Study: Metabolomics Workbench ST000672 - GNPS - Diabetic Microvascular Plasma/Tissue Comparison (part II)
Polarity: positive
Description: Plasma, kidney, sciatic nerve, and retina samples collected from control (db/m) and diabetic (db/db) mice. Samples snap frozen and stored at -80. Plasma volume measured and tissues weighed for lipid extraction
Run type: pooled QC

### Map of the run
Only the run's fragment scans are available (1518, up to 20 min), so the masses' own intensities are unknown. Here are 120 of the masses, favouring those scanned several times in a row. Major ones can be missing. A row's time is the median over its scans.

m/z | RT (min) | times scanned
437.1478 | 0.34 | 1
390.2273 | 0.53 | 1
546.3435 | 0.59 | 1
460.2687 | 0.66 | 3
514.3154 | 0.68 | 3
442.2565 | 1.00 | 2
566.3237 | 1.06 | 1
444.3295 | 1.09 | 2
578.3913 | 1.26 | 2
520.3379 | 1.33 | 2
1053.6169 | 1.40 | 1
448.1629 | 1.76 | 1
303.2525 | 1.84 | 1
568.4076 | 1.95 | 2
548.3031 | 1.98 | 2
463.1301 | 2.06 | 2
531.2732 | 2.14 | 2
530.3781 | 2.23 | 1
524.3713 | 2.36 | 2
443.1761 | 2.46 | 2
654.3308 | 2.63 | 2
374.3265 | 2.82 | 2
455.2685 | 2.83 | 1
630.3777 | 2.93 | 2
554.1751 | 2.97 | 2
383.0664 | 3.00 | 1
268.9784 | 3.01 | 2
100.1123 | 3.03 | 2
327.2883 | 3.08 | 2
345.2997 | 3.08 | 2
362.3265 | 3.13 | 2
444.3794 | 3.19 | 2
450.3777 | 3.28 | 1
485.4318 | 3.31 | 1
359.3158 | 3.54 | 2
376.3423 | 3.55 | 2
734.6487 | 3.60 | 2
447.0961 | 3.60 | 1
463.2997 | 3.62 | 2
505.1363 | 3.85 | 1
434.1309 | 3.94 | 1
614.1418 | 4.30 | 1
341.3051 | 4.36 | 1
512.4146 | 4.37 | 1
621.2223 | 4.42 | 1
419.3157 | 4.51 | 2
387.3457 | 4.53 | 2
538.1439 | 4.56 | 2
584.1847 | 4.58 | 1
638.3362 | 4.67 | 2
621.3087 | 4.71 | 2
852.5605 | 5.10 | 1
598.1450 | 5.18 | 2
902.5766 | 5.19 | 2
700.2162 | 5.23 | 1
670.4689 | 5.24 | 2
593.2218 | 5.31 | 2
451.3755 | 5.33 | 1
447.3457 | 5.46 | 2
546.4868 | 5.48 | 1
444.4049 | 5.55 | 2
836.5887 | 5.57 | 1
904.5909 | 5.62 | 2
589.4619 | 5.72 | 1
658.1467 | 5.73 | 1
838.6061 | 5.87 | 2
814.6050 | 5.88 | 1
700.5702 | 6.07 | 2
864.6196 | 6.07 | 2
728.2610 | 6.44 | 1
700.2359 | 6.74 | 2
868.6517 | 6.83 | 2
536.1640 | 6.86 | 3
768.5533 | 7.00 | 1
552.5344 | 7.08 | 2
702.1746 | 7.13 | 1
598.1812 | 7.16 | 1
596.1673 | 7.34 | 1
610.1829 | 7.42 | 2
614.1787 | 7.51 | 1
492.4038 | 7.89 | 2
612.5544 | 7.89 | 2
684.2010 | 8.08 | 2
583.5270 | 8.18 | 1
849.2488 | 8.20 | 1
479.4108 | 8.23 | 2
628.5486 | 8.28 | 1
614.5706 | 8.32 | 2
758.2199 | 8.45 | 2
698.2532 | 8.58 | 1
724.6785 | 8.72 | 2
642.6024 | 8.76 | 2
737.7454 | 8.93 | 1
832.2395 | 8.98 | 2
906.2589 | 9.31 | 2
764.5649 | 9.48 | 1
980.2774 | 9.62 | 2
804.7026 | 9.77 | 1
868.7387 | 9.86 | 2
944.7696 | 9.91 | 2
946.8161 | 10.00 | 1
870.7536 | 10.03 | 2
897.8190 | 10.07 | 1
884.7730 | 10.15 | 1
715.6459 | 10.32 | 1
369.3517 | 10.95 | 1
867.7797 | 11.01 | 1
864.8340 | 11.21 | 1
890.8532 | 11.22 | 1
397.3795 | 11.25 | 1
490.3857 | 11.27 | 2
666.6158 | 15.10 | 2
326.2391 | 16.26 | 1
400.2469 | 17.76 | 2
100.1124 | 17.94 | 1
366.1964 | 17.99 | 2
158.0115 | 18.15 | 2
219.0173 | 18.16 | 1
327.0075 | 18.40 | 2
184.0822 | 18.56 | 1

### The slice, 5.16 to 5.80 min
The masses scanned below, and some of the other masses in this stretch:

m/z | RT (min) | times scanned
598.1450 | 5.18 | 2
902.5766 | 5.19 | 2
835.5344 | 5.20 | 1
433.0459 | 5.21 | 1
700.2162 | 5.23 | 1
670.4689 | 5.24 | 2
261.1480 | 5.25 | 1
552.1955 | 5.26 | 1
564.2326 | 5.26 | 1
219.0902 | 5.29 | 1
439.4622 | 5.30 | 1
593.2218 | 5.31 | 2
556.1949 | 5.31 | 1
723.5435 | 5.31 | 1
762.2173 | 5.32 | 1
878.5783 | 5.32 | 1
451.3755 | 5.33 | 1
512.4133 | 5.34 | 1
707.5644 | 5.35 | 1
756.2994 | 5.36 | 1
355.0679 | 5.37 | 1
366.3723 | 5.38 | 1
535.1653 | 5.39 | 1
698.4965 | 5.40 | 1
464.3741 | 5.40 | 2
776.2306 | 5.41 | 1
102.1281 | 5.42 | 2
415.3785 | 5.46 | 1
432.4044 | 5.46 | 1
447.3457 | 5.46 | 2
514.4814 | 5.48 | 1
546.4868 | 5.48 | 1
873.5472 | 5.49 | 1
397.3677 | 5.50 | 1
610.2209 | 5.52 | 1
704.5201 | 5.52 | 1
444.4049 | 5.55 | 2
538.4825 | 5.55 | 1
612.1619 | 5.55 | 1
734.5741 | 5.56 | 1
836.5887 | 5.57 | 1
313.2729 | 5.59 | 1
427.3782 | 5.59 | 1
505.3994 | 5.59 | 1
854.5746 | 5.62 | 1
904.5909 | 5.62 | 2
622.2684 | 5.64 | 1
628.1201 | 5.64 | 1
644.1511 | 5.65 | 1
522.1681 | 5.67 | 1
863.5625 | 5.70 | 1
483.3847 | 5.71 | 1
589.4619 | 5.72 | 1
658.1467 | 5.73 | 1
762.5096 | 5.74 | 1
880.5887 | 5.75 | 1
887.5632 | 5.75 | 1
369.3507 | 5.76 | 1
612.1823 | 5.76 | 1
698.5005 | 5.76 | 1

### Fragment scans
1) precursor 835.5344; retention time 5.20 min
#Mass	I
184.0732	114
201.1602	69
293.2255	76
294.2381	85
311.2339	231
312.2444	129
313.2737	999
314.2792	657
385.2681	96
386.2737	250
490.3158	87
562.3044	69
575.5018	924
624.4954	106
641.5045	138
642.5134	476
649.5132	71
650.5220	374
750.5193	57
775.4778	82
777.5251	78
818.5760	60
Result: Likely formula C43H79O13P ([M+H]+, ion C43H80O13P+). Class: Glycerophospholipids. This scan alone may not settle the call.
Annotated peaks: 777.5251: C41H78O11P+ loss of C2H2O2; 775.4778: C40H72O12P+ loss of C3H8O; 642.5134: C41H71O3P+•; 624.4954: C37H68O7+•; 575.5018: C37H67O4+; 313.2737: C19H37O3+; 312.2444: C22H32O+•; 311.2339: C15H36O4P+

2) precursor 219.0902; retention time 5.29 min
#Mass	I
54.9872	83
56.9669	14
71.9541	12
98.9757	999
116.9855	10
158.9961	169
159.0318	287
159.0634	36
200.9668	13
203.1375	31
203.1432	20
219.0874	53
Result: Likely metal adduct ion.

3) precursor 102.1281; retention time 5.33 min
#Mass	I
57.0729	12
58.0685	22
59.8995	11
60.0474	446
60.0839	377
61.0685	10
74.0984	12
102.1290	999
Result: Ion formula probably C6H16N+.

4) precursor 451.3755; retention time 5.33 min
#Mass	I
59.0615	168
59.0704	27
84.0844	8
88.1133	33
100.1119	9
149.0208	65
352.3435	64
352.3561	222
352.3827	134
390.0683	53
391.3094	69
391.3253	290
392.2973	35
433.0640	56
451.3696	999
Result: By mass alone: 88.1133 C5H14N+, 59.0615 C2H7N2+. No confident formula. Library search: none.

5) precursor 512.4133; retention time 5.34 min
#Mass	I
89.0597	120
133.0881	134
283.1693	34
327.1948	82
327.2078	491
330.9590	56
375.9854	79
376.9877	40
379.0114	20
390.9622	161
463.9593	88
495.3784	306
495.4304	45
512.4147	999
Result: Ion formula probably C26H58NO8+.

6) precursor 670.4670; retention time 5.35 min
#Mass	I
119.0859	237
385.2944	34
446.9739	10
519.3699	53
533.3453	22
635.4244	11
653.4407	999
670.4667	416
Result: Likely formula C40H60O7 ([M+NH4]+, ion C40H64NO7+).
Annotated peaks: 670.4667: C40H64NO7+ (precursor); 653.4407: C40H61O7+ loss of NH3; 519.3699: C31H51O6+ loss of C9H13NO; 119.0859: C9H11+

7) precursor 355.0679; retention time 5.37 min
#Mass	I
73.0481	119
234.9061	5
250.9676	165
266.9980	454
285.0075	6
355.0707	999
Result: Likely siloxane background ion.

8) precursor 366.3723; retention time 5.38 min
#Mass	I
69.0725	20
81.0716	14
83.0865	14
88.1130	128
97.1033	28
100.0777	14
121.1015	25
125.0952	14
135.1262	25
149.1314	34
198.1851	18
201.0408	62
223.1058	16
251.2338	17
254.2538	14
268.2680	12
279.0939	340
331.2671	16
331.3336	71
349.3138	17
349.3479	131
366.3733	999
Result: Precursor loses NH3 to 349.3479. By mass alone: 121.1015 C9H13+, 88.1130 C5H14N+. No confident formula. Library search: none.

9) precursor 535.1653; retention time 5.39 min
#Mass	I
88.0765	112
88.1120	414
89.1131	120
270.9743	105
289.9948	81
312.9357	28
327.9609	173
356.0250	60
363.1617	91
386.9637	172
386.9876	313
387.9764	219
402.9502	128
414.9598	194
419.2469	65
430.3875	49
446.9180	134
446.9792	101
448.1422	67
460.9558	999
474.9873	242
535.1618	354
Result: By mass alone: 88.1120 C5H14N+, 88.0765 C4H10NO+. No confident formula. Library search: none.

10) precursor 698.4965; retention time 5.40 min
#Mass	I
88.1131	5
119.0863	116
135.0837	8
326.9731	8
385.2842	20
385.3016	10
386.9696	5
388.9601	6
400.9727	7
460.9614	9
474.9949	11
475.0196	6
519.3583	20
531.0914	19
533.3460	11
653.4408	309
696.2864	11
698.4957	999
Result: Precursor loses C2H7N to 653.4408. By mass alone: 119.0863 C9H11+. No confident formula. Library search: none.

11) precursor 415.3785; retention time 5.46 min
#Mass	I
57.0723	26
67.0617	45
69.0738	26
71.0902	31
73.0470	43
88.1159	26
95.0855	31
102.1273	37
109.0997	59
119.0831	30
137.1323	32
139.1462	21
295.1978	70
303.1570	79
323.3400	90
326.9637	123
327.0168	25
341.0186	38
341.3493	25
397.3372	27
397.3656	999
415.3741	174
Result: A weak lead: MG 22:0, C25H50O4, [M+H]+.
Annotated peaks: 397.3656: C25H49O3+ loss of H2O

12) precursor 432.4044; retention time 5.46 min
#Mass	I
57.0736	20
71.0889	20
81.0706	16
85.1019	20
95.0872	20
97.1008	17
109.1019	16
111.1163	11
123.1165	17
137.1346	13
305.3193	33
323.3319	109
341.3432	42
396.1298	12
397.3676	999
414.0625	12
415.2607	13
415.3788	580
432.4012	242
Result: Elutes with scan 11, and the two masses fit one molecule, C25H50O4, as [M+H]+ there and [M+NH4]+ here. A weak lead: MG 22:0, C25H50O4, [M+NH4]+.
Annotated peaks: 432.4012: C25H54NO4+ (precursor); 415.3788: C25H51O4+ loss of NH3; 397.3676: C25H49O3+ loss of H2O + NH3; 341.3432: C22H45O2+ loss of C3H9NO2; 323.3319: C22H43O+

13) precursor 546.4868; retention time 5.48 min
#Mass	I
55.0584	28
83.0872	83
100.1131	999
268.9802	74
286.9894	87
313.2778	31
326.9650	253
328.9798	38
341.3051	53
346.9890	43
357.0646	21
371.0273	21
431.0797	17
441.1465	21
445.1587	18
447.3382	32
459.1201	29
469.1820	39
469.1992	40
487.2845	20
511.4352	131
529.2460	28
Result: By mass alone: 100.1131 C6H14N+. Candidate ion formulas, none certain: C35H64NO3+, score 0.09. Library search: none.

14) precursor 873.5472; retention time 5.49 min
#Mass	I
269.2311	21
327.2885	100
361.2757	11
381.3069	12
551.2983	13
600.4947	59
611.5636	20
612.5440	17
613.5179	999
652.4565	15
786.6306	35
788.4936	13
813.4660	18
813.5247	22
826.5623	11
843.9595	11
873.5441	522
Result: Lipid PI 37:4 (C46H81O13P, [M+H]+); chains and positions are not fixed.
Annotated peaks: 873.5441: C46H82O13P+ (precursor); 613.5179: C40H69O4+; 327.2885: C20H39O3+

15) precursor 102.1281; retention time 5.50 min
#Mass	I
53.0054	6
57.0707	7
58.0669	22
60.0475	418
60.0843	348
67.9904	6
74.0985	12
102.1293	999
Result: Ion formula probably C6H16N+.

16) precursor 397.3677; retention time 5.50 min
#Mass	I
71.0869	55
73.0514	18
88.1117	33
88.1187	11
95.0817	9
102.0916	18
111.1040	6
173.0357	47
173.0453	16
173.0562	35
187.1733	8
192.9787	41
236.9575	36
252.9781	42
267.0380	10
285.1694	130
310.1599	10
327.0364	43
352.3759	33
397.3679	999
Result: Ion formula probably C25H49O3+. This ion alone may not settle the call.

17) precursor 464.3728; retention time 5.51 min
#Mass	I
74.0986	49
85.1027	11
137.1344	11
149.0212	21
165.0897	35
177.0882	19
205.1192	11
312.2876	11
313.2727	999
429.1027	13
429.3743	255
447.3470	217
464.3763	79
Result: Composition C28H50NO4+; not identified further. This ion alone may not settle the call.
Annotated peaks: 464.3763: C28H50NO4+ (precursor); 447.3470: C28H47O4+ loss of NH3; 313.2727: C19H37O3+ loss of C9H13NO

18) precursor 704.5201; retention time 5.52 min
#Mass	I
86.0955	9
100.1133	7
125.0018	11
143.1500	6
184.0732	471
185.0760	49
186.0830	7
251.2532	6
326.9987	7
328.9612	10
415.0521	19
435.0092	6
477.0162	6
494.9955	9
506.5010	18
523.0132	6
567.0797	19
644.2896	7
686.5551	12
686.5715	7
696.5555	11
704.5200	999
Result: Fragments are those of a phosphatidylcholine. Mass fits PC 30:1, C38H74NO8P, as [M+H]+.
Annotated peaks: 704.5200: C38H75NO8P+ (precursor); 184.0732: C5H15NO4P+

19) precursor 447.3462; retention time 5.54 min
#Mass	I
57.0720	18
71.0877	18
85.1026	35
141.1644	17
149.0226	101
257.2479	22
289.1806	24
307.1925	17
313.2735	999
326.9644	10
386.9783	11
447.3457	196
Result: Likely formula C28H46O4 ([M+H]+, ion C28H47O4+).
Annotated peaks: 447.3457: C28H47O4+ (precursor); 313.2735: C19H37O3+ loss of C9H10O; 149.0226: C8H5O3+

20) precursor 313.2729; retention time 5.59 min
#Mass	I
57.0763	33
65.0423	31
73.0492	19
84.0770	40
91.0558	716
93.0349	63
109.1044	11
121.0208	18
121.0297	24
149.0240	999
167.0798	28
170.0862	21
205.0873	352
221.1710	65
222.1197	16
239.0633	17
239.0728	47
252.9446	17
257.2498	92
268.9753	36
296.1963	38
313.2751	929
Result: Ion formula probably C19H37O3+. Possibly formed in the source.

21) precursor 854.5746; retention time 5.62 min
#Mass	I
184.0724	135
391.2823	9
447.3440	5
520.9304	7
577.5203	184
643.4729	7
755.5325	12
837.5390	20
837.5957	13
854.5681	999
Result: Level 4: C43H85NO13P+.
Annotated peaks: 854.5681: C43H85NO13P+ (precursor); 577.5203: C37H69O4+; 391.2823: C24H39O4+; 184.0724: C5H15NO4P+

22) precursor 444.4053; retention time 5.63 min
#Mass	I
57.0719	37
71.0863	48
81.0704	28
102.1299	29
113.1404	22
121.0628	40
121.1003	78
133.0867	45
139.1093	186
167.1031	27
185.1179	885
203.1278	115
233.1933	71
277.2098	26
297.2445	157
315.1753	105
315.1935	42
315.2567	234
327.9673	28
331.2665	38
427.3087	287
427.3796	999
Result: Likely formula C26H50O4 ([M+NH4]+, ion C26H54NO4+). Class: Fatty Acyls. This scan alone may not settle the call.
Annotated peaks: 427.3796: C26H51O4+ loss of NH3; 203.1278: C10H19O4+; 185.1179: C10H17O3+; 121.1003: C9H13+; 71.0863: C5H11+

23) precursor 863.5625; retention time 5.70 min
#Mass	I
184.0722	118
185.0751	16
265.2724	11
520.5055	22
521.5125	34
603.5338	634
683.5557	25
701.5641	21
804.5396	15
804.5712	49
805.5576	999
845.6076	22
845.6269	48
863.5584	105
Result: Likely formula C45H83O13P ([M+H]+, ion C45H84O13P+). Class: Glycerophospholipids.
Annotated peaks: 863.5584: C45H84O13P+ (precursor); 805.5576: C43H82O11P+ loss of C2H2O2; 603.5338: C39H71O4+

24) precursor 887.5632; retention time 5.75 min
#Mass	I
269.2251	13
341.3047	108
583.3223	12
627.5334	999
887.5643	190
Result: Likely formula C47H83O13P ([M+H]+, ion C47H84O13P+). Class: Glycerophospholipids.
Annotated peaks: 887.5643: C47H84O13P+ (precursor); 627.5334: C41H71O4+; 341.3047: C21H41O3+

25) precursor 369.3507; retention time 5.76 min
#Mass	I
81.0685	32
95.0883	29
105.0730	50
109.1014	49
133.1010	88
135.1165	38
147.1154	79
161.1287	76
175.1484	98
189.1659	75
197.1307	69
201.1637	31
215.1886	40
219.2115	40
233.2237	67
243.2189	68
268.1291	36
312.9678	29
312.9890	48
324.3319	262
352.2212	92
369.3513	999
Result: Ion formula probably C27H45+.

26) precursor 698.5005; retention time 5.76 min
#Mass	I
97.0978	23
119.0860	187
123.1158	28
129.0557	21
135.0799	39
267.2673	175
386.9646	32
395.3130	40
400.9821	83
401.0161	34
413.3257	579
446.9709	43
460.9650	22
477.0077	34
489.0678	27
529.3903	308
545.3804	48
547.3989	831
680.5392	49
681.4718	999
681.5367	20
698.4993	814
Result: Ion formula probably C42H68NO7+.
Annotated peaks: 698.4993: C42H68NO7+ (precursor); 681.4718: C42H65O7+ loss of NH3; 547.3989: C33H55O6+ loss of C9H13NO; 529.3903: C33H53O5+ loss of C9H15NO2; 413.3257: C24H45O5+; 267.2673: C18H35O+; 119.0860: C9H11+
Candidates for C42H64O7 [M+NH4]+, with the chance of each: CCCCCCCCCCCCCCCCCC(=O)OCC(O)C1OC(c2ccc(C)c(C)c2)OC2COC(c3ccc(C)c(C)c3)OC21 (23%); something else (77%)

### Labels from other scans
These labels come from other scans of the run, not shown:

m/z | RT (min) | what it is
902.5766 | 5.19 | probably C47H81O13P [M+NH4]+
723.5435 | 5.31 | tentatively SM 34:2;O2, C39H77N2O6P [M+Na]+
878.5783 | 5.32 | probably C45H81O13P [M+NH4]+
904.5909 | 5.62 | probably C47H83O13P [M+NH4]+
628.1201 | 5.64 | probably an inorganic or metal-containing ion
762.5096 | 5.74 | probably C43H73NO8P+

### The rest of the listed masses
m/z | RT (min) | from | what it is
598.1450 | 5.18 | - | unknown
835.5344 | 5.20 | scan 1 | probably C43H79O13P [M+H]+
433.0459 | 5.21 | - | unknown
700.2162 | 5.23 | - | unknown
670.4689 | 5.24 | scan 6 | probably C40H60O7 [M+NH4]+
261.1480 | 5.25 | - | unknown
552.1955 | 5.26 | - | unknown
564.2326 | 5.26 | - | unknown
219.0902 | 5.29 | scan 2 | probably a metal adduct ion
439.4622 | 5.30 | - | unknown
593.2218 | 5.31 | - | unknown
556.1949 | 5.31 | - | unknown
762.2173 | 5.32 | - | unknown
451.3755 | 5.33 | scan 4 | unknown
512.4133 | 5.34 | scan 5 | tentatively C26H58NO8+
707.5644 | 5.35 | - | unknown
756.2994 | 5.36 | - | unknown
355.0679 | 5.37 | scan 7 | probably a siloxane background ion
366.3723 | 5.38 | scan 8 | unknown
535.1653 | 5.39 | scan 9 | unknown
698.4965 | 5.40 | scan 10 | unknown
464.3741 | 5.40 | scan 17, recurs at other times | probably C28H50NO4+ (perhaps background, or a peak's tail)
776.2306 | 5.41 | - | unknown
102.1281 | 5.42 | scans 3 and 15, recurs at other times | tentatively C6H16N+ (perhaps background, or a peak's tail)
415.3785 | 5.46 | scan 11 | tentatively MG 22:0, C25H50O4 [M+H]+
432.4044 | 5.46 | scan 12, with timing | probably [M+NH4]+ of the molecule that gives 415.3785 (tentatively MG 22:0)
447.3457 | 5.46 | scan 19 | probably C28H46O4 [M+H]+
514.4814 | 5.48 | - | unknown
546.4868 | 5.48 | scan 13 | unknown
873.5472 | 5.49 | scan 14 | PI 37:4, C46H81O13P [M+H]+
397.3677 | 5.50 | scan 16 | tentatively C25H49O3+
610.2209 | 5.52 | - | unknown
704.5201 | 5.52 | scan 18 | PC 30:1, C38H74NO8P [M+H]+
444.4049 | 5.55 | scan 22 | probably C26H50O4 [M+NH4]+
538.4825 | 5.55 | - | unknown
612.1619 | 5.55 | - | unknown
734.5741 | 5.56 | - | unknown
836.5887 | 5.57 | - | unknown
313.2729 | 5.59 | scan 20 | tentatively C19H37O3+
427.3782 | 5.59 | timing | probably [M+H]+ of the molecule that gives 444.4049 (C26H50O4)
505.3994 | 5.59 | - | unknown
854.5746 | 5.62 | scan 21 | C43H85NO13P+
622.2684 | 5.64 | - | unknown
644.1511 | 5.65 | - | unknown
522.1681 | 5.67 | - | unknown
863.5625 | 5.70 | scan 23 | probably C45H83O13P [M+H]+
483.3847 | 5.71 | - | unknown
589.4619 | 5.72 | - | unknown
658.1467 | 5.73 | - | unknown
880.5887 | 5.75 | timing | probably [M+NH4]+ of the molecule that gives 863.5625 (C45H83O13P)
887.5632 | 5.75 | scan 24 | probably C47H83O13P [M+H]+
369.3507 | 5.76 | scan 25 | tentatively C27H45+
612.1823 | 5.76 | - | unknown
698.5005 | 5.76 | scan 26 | tentatively C42H68NO7+

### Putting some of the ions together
- At 5.46 min, 2 masses probably come from one molecule, tentatively MG 22:0 (C25H50O4): 415.3785 [M+H]+ and 432.4044 [M+NH4]+.
- At 5.55 min, 2 masses probably come from one molecule, C26H50O4: 444.4049 [M+NH4]+ and 427.3782 [M+H]+.
- At 5.70 min, 2 masses probably come from one molecule, C45H83O13P: 863.5625 [M+H]+ and 880.5887 [M+NH4]+.